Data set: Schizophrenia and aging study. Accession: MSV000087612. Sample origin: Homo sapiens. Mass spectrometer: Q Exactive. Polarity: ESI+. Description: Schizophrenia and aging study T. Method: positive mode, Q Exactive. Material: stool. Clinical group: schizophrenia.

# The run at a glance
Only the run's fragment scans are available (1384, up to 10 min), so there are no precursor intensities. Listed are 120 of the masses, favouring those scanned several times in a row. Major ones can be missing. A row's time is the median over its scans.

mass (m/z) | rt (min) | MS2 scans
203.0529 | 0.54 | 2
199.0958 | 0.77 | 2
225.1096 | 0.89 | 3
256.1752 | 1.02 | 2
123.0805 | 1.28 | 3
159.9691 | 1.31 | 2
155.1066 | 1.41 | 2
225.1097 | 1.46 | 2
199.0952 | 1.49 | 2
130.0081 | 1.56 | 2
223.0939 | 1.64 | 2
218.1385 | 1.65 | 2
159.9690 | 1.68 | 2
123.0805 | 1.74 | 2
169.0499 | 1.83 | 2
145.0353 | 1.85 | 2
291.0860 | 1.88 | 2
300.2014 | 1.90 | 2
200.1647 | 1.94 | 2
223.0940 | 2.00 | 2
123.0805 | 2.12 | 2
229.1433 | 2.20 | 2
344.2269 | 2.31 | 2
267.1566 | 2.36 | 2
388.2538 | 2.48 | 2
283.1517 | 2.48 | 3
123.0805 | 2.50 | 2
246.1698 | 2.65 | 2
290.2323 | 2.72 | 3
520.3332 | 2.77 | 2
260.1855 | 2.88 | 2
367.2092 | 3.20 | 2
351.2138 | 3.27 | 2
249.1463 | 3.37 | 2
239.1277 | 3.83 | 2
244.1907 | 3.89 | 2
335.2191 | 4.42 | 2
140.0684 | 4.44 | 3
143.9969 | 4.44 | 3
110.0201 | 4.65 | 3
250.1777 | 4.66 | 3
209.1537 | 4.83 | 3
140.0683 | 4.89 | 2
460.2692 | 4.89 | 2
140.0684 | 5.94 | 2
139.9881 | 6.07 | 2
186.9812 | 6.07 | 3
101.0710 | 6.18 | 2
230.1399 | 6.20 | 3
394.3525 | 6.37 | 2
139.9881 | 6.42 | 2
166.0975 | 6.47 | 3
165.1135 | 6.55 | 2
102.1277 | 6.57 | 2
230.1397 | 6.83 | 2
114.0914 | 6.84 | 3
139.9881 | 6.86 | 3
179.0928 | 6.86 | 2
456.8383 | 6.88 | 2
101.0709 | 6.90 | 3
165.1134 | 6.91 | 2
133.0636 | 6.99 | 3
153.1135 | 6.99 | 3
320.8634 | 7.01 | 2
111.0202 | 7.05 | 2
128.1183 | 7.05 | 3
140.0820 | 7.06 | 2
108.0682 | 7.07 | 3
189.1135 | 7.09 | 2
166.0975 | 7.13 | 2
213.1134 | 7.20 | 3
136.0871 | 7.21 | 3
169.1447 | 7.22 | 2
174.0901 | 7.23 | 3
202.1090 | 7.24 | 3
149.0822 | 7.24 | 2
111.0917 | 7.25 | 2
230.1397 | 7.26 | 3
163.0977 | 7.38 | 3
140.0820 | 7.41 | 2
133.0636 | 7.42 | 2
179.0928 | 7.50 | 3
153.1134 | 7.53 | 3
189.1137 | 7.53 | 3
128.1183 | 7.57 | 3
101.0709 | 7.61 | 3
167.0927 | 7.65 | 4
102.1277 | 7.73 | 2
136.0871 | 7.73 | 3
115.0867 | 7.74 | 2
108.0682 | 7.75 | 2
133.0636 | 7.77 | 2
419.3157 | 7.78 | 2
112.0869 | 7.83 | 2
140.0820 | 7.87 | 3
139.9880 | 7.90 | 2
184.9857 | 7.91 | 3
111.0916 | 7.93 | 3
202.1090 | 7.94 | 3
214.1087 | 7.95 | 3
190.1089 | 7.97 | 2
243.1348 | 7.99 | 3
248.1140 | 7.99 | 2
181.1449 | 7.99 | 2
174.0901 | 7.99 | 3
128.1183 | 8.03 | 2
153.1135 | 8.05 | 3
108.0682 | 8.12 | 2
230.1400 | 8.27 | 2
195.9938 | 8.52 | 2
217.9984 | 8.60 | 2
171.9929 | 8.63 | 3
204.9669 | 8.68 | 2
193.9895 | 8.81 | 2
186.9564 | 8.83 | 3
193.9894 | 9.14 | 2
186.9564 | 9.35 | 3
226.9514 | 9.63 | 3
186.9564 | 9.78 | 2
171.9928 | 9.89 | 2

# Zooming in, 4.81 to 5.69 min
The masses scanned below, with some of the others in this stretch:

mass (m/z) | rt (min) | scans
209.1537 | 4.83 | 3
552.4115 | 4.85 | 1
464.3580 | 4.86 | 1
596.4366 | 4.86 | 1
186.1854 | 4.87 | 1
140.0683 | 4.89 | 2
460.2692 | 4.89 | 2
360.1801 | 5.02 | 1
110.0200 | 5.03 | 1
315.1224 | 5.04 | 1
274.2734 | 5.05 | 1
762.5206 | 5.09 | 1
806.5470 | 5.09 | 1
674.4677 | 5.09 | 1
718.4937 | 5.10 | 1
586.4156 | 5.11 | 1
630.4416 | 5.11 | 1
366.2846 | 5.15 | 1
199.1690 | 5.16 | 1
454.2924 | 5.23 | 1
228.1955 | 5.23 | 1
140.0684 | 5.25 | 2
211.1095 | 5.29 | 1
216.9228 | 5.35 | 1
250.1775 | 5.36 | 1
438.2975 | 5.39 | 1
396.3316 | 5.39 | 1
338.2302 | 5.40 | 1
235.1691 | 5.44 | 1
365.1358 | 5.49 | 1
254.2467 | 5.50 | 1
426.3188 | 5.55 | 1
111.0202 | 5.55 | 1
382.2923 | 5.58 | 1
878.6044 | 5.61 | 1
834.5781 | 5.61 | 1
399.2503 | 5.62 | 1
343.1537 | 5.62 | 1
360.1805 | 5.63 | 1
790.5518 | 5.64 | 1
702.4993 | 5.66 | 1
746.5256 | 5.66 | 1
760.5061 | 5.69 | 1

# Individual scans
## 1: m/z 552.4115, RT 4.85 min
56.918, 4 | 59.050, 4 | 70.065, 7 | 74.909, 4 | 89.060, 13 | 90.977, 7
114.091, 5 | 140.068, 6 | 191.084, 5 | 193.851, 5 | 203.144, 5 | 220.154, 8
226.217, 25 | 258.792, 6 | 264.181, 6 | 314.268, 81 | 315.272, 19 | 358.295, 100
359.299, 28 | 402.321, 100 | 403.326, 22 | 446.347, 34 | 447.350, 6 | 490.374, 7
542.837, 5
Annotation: Candidate ion formulas, none certain: C28H58NO9+, score 0.11. Fragments with one fitting formula: 89.060 C4H9O2+, 70.065 C4H8N+.

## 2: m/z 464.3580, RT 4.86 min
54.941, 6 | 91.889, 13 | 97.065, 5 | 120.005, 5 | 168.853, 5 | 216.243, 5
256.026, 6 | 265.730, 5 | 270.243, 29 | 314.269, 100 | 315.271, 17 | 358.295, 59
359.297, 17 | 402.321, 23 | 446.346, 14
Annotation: Tentative composition C24H50NO7+.
Assigned peaks:
- 402.321: C22H44NO5+ loss of C2H6O2
- 358.295: C20H40NO4+ loss of C4H10O3
- 314.269: C18H36NO3+ loss of C6H14O4
- 270.243: C16H32NO2+ loss of C8H18O5
- 97.065: C6H9O+

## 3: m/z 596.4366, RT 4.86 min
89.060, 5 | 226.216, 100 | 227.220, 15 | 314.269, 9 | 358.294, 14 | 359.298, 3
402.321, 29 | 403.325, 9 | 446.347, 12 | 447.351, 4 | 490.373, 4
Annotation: Tentative composition C30H62NO10+.
Possible structures for C30H61NO10 [M+H]+ (probability):
- CCCCCCCCCCCC(=O)NCCOCCOCCOCCOCCOCCOCCOCCOCCO: 0.35
- something else: 0.65
Assigned peaks:
- 490.373: C26H52NO7+ loss of C4H10O3
- 446.347: C24H48NO6+ loss of C6H14O4
- 402.321: C22H44NO5+ loss of C8H18O5
- 358.294: C20H40NO4+
- 314.269: C18H36NO3+
- 226.216: C14H28NO+
- 89.060: C4H9O2+

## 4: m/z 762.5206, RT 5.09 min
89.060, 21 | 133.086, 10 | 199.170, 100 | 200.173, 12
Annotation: Likely CCCCCCCCCC(=O)OCCOCCOCCOCCOCCOCCOCCOCCOCCOCCOCCOCCOCCO (C36H72O15, [M+NH4]+).
Possible structures for C36H72O15 [M+NH4]+ (probability):
- CCCCCCCCCC(=O)OCCOCCOCCOCCOCCOCCOCCOCCOCCOCCOCCOCCOCCO: 0.72
- something else: 0.28
Assigned peaks:
- 199.170: C12H23O2+ from *CCOC(=O)CCCCCCCCC
- 133.086: C6H13O3+ from *CCOCCOCCO
- 89.060: C4H9O2+ from *CCOCCO

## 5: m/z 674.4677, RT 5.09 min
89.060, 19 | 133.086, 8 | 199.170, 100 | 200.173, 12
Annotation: Likely CCCCCCCCCC(=O)OCCOCCOCCOCCOCCOCCOCCOCCOCCOCCOCCO (C32H64O13, [M+NH4]+).
Possible structures for C32H64O13 [M+NH4]+ (probability):
- CCCCCCCCCC(=O)OCCOCCOCCOCCOCCOCCOCCOCCOCCOCCOCCO: 0.75
- something else: 0.25
Assigned peaks:
- 199.170: C12H23O2+ from *CCOC(=O)CCCCCCCCC
- 133.086: C6H13O3+ from *CCOCCOCCO
- 89.060: C4H9O2+ from *CCOCCO

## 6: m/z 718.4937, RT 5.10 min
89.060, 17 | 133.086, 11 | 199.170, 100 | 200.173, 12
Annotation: [M+NH4]+ of C34H68O14; best candidate, uncertain: CCCCCCCCCC(=O)OCCOCCOCCOCCOCCOCCOCCOCCOCCOCCOCCOCCO.
Possible structures for C34H68O14 [M+NH4]+ (probability):
- CCCCCCCCCC(=O)OCCOCCOCCOCCOCCOCCOCCOCCOCCOCCOCCOCCO: 0.63
- something else: 0.37
Assigned peaks:
- 199.170: C12H23O2+
- 133.086: C6H13O3+
- 89.060: C4H9O2+

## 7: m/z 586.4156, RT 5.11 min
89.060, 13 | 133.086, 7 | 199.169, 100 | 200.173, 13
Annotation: Likely CCCCCCCCCC(=O)OCCOCCOCCOCCOCCOCCOCCOCCOCCO (C28H56O11, [M+NH4]+). Likely class: Fatty Acyls.
Possible structures for C28H56O11 [M+NH4]+ (probability):
- CCCCCCCCCC(=O)OCCOCCOCCOCCOCCOCCOCCOCCOCCO: 0.72
- something else: 0.28
Assigned peaks:
- 199.169: C12H23O2+ from *CCOC(=O)CCCCCCCCC
- 133.086: C6H13O3+ from *CCOCCOCCO
- 89.060: C4H9O2+ from *CCOCCO

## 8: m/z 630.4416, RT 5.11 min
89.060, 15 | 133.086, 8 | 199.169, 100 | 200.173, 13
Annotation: Likely CCCCCCCCCC(=O)OCCOCCOCCOCCOCCOCCOCCOCCOCCOCCO (C30H60O12, [M+NH4]+).
Possible structures for C30H60O12 [M+NH4]+ (probability):
- CCCCCCCCCC(=O)OCCOCCOCCOCCOCCOCCOCCOCCOCCOCCO: 0.74
- something else: 0.26
Assigned peaks:
- 199.169: C12H23O2+ from *CCOC(=O)CCCCCCCCC
- 133.086: C6H13O3+ from *CCOCCOCCO
- 89.060: C4H9O2+ from *CCOCCO

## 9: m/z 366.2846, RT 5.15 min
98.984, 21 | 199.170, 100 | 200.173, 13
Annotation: Tentatively 2-[2-[2-(2-hydroxyethoxy)ethoxy]ethoxy]ethyl decanoate, CCCCCCCCCC(=O)OCCOCCOCCOCCO or a related isomer (C18H36O6, [M+NH4]+).
Possible structures for C18H36O6 [M+NH4]+ (probability):
- 2-[2-[2-(2-hydroxyethoxy)ethoxy]ethoxy]ethyl decanoate, CCCCCCCCCC(=O)OCCOCCOCCOCCO: 0.41
- something else: 0.59
Assigned peaks:
- 199.170: C12H23O2+

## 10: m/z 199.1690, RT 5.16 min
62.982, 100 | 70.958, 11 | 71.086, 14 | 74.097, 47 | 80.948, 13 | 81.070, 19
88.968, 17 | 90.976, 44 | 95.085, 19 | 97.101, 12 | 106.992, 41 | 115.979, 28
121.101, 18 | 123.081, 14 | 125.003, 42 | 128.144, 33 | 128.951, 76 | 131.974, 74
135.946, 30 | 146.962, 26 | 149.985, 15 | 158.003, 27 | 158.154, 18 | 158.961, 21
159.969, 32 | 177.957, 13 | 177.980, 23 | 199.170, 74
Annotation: Fragments with one fitting formula: 158.154 C9H20NO+, 128.144 C8H18N+, 97.101 C7H13+, 95.085 C7H11+, 81.070 C6H9+, 71.086 C5H11+.

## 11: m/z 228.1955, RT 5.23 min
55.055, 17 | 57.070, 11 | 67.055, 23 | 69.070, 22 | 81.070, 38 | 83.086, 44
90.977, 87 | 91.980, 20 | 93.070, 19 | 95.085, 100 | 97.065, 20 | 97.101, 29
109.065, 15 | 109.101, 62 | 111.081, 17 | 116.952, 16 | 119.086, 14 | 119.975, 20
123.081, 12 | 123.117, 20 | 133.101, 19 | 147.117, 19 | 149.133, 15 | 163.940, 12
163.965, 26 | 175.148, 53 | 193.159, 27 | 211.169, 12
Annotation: Ion formula C13H26NO2+; adduct and structure open.
Assigned peaks:
- 211.169: C13H23O2+ loss of NH3
- 193.159: C13H21O+ loss of H2O + NH3
- 175.148: C13H19+ loss of 2 H2O + NH3
- 149.133: C11H17+
- 147.117: C11H15+
- 133.101: C10H13+
- 123.117: C9H15+ loss of C4H11NO2
- 123.081: C8H11O+
- 119.086: C9H11+
- 111.081: C7H11O+ loss of C6H15NO
- 109.101: C8H13+ loss of C5H13NO2
- 109.065: C7H9O+
- 97.101: C7H13+ loss of C6H13NO2
- 97.065: C6H9O+ loss of C7H17NO
- 95.085: C7H11+ loss of C6H15NO2
- 93.070: C7H9+
- 83.086: C6H11+ loss of C7H15NO2
- 81.070: C6H9+ loss of C7H17NO2
- 69.070: C5H9+ loss of C8H17NO2
- 67.055: C5H7+ loss of C8H19NO2
- 57.070: C4H9+ loss of C9H17NO2
- 55.055: C4H7+ loss of C9H19NO2

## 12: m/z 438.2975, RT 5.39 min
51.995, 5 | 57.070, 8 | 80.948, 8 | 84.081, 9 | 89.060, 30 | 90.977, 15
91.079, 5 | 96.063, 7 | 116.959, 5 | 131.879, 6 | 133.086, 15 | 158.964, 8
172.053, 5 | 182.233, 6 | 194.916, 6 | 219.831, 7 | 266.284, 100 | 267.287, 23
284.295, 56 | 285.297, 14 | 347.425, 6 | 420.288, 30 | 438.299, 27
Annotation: Likely formula C21H44NO6P ([M+H]+, ion C21H45NO6P+).
Possible structures for C21H44NO6P [M+H]+ (probability):
- CCCCCCCCCCCCCC=CCC(N)COP(=O)(O)OCC(O)CO (in silico): 0.09
- CCCCCCCCCCCCCCC=CNCCOP(=O)(O)OCC(O)CO (in silico): 0.03
- something else: 0.88
Assigned peaks:
- 438.299: precursor
- 420.288: C21H43NO5P+ loss of H2O
- 284.295: C18H38NO+ loss of C3H7O5P
- 266.284: C18H36N+ loss of C3H9O6P
- 84.081: C5H10N+
- 57.070: C4H9+

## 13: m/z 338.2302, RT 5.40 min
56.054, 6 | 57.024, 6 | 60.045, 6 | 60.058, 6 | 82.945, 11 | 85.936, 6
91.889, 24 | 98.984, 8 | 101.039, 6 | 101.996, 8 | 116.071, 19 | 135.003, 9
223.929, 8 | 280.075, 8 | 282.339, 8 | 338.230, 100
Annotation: Tentative composition C17H33NNaO4+. This ion alone may not settle the call.

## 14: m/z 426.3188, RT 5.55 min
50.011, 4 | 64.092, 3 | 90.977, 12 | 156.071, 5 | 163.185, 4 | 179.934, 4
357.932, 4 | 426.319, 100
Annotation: Tentative composition C22H45NNaO5+. This ion alone may not settle the call.

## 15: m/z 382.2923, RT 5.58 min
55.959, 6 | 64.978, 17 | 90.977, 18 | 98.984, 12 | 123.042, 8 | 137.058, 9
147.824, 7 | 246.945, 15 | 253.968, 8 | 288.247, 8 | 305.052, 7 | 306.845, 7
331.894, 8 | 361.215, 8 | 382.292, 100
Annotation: Ion formula C20H41NNaO4+; adduct and structure open. This ion alone may not settle the call.

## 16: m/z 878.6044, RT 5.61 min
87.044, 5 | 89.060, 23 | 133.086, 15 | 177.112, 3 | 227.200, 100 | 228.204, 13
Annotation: Likely CCCCCCCCCCCC(=O)OCCOCCOCCOCCOCCOCCOCCOCCOCCOCCOCCOCCOCCOCCOCCO or a close isomer (C42H84O17, [M+NH4]+).
Assigned peaks:
- 227.200: C14H27O2+
- 133.086: C6H13O3+
- 89.060: C4H9O2+
- 87.044: C4H7O2+

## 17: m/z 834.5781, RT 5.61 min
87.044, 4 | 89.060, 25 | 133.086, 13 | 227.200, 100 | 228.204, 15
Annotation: Likely CCCCCCCCCCCC(=O)OCCOCCOCCOCCOCCOCCOCCOCCOCCOCCOCCOCCOCCOCCO or a close isomer (C40H80O16, [M+NH4]+).
Assigned peaks:
- 227.200: C14H27O2+
- 133.086: C6H13O3+
- 89.060: C4H9O2+

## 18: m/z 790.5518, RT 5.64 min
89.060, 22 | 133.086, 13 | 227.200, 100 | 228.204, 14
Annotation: Likely CCCCCCCCCCCC(=O)OCCOCCOCCOCCOCCOCCOCCOCCOCCOCCOCCOCCOCCO or a close isomer (C38H76O15, [M+NH4]+).
Assigned peaks:
- 227.200: C14H27O2+
- 133.086: C6H13O3+
- 89.060: C4H9O2+

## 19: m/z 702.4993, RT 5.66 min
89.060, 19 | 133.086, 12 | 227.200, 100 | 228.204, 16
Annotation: Likely CCCCCCCCCCCC(=O)OCCOCCOCCOCCOCCOCCOCCOCCOCCOCCOCCO or a close isomer (C34H68O13, [M+NH4]+).
Assigned peaks:
- 227.200: C14H27O2+
- 133.086: C6H13O3+
- 89.060: C4H9O2+

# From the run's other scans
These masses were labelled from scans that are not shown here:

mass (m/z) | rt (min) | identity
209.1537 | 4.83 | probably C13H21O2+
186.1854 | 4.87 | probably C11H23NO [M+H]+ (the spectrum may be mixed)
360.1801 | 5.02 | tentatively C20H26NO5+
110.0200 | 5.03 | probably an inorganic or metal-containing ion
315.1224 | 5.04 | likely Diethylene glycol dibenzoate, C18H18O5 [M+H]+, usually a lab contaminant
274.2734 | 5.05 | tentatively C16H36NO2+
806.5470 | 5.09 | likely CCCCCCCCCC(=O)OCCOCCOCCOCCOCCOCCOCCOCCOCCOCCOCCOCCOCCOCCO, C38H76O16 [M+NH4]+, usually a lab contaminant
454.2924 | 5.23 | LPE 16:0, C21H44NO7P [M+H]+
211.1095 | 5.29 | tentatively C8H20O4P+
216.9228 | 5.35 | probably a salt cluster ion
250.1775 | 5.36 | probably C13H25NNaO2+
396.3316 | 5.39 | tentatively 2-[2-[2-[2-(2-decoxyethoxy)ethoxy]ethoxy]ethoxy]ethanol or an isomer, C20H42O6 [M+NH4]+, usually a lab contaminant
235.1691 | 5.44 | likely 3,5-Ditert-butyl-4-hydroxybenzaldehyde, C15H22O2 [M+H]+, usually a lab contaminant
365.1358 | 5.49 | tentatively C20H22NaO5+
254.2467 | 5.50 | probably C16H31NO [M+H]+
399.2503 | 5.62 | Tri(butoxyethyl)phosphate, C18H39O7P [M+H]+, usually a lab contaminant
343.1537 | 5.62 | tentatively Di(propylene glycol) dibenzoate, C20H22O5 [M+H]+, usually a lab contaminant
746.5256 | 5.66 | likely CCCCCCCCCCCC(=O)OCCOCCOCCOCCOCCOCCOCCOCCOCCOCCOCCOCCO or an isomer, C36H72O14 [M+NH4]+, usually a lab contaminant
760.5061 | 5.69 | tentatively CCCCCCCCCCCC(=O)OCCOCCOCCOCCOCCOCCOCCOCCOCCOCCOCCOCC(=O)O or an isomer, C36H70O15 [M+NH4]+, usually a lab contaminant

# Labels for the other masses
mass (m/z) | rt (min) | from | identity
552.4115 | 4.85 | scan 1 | unknown
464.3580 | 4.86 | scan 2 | tentatively C24H50NO7+
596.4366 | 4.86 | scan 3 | tentatively C30H62NO10+
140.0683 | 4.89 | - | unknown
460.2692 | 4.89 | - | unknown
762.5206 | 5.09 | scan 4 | likely CCCCCCCCCC(=O)OCCOCCOCCOCCOCCOCCOCCOCCOCCOCCOCCOCCOCCO, C36H72O15 [M+NH4]+, usually a lab contaminant
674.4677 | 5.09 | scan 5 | likely CCCCCCCCCC(=O)OCCOCCOCCOCCOCCOCCOCCOCCOCCOCCOCCO, C32H64O13 [M+NH4]+, usually a lab contaminant
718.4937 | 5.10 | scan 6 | tentatively CCCCCCCCCC(=O)OCCOCCOCCOCCOCCOCCOCCOCCOCCOCCOCCOCCO, C34H68O14 [M+NH4]+, usually a lab contaminant
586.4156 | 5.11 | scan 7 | likely CCCCCCCCCC(=O)OCCOCCOCCOCCOCCOCCOCCOCCOCCO, C28H56O11 [M+NH4]+, usually a lab contaminant
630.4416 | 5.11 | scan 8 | likely CCCCCCCCCC(=O)OCCOCCOCCOCCOCCOCCOCCOCCOCCOCCO, C30H60O12 [M+NH4]+, usually a lab contaminant
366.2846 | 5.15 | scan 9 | tentatively 2-[2-[2-(2-hydroxyethoxy)ethoxy]ethoxy]ethyl decanoate or an isomer, C18H36O6 [M+NH4]+, usually a lab contaminant
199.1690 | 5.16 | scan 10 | unknown
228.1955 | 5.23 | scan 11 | C13H26NO2+
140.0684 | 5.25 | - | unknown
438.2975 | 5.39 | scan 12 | probably C21H44NO6P [M+H]+
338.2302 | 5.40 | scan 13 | tentatively C17H33NNaO4+
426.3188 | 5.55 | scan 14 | tentatively C22H45NNaO5+
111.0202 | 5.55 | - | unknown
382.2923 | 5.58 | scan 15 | probably C20H41NNaO4+
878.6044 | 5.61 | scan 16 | likely CCCCCCCCCCCC(=O)OCCOCCOCCOCCOCCOCCOCCOCCOCCOCCOCCOCCOCCOCCOCCO or an isomer, C42H84O17 [M+NH4]+, usually a lab contaminant
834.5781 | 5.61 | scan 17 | likely CCCCCCCCCCCC(=O)OCCOCCOCCOCCOCCOCCOCCOCCOCCOCCOCCOCCOCCOCCO or an isomer, C40H80O16 [M+NH4]+, usually a lab contaminant
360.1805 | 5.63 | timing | probably [M+NH4]+ of the molecule that gives 343.1537 (tentatively Di(propylene glycol) dibenzoate), usually a lab contaminant
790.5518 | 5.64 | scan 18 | likely CCCCCCCCCCCC(=O)OCCOCCOCCOCCOCCOCCOCCOCCOCCOCCOCCOCCOCCO or an isomer, C38H76O15 [M+NH4]+, usually a lab contaminant
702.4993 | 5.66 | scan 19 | likely CCCCCCCCCCCC(=O)OCCOCCOCCOCCOCCOCCOCCOCCOCCOCCOCCO or an isomer, C34H68O13 [M+NH4]+, usually a lab contaminant

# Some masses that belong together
- At 5.62 min, 2 masses probably come from one molecule, tentatively Di(propylene glycol) dibenzoate (C20H22O5), usually a lab contaminant: 343.1537 [M+H]+ and 360.1805 [M+NH4]+.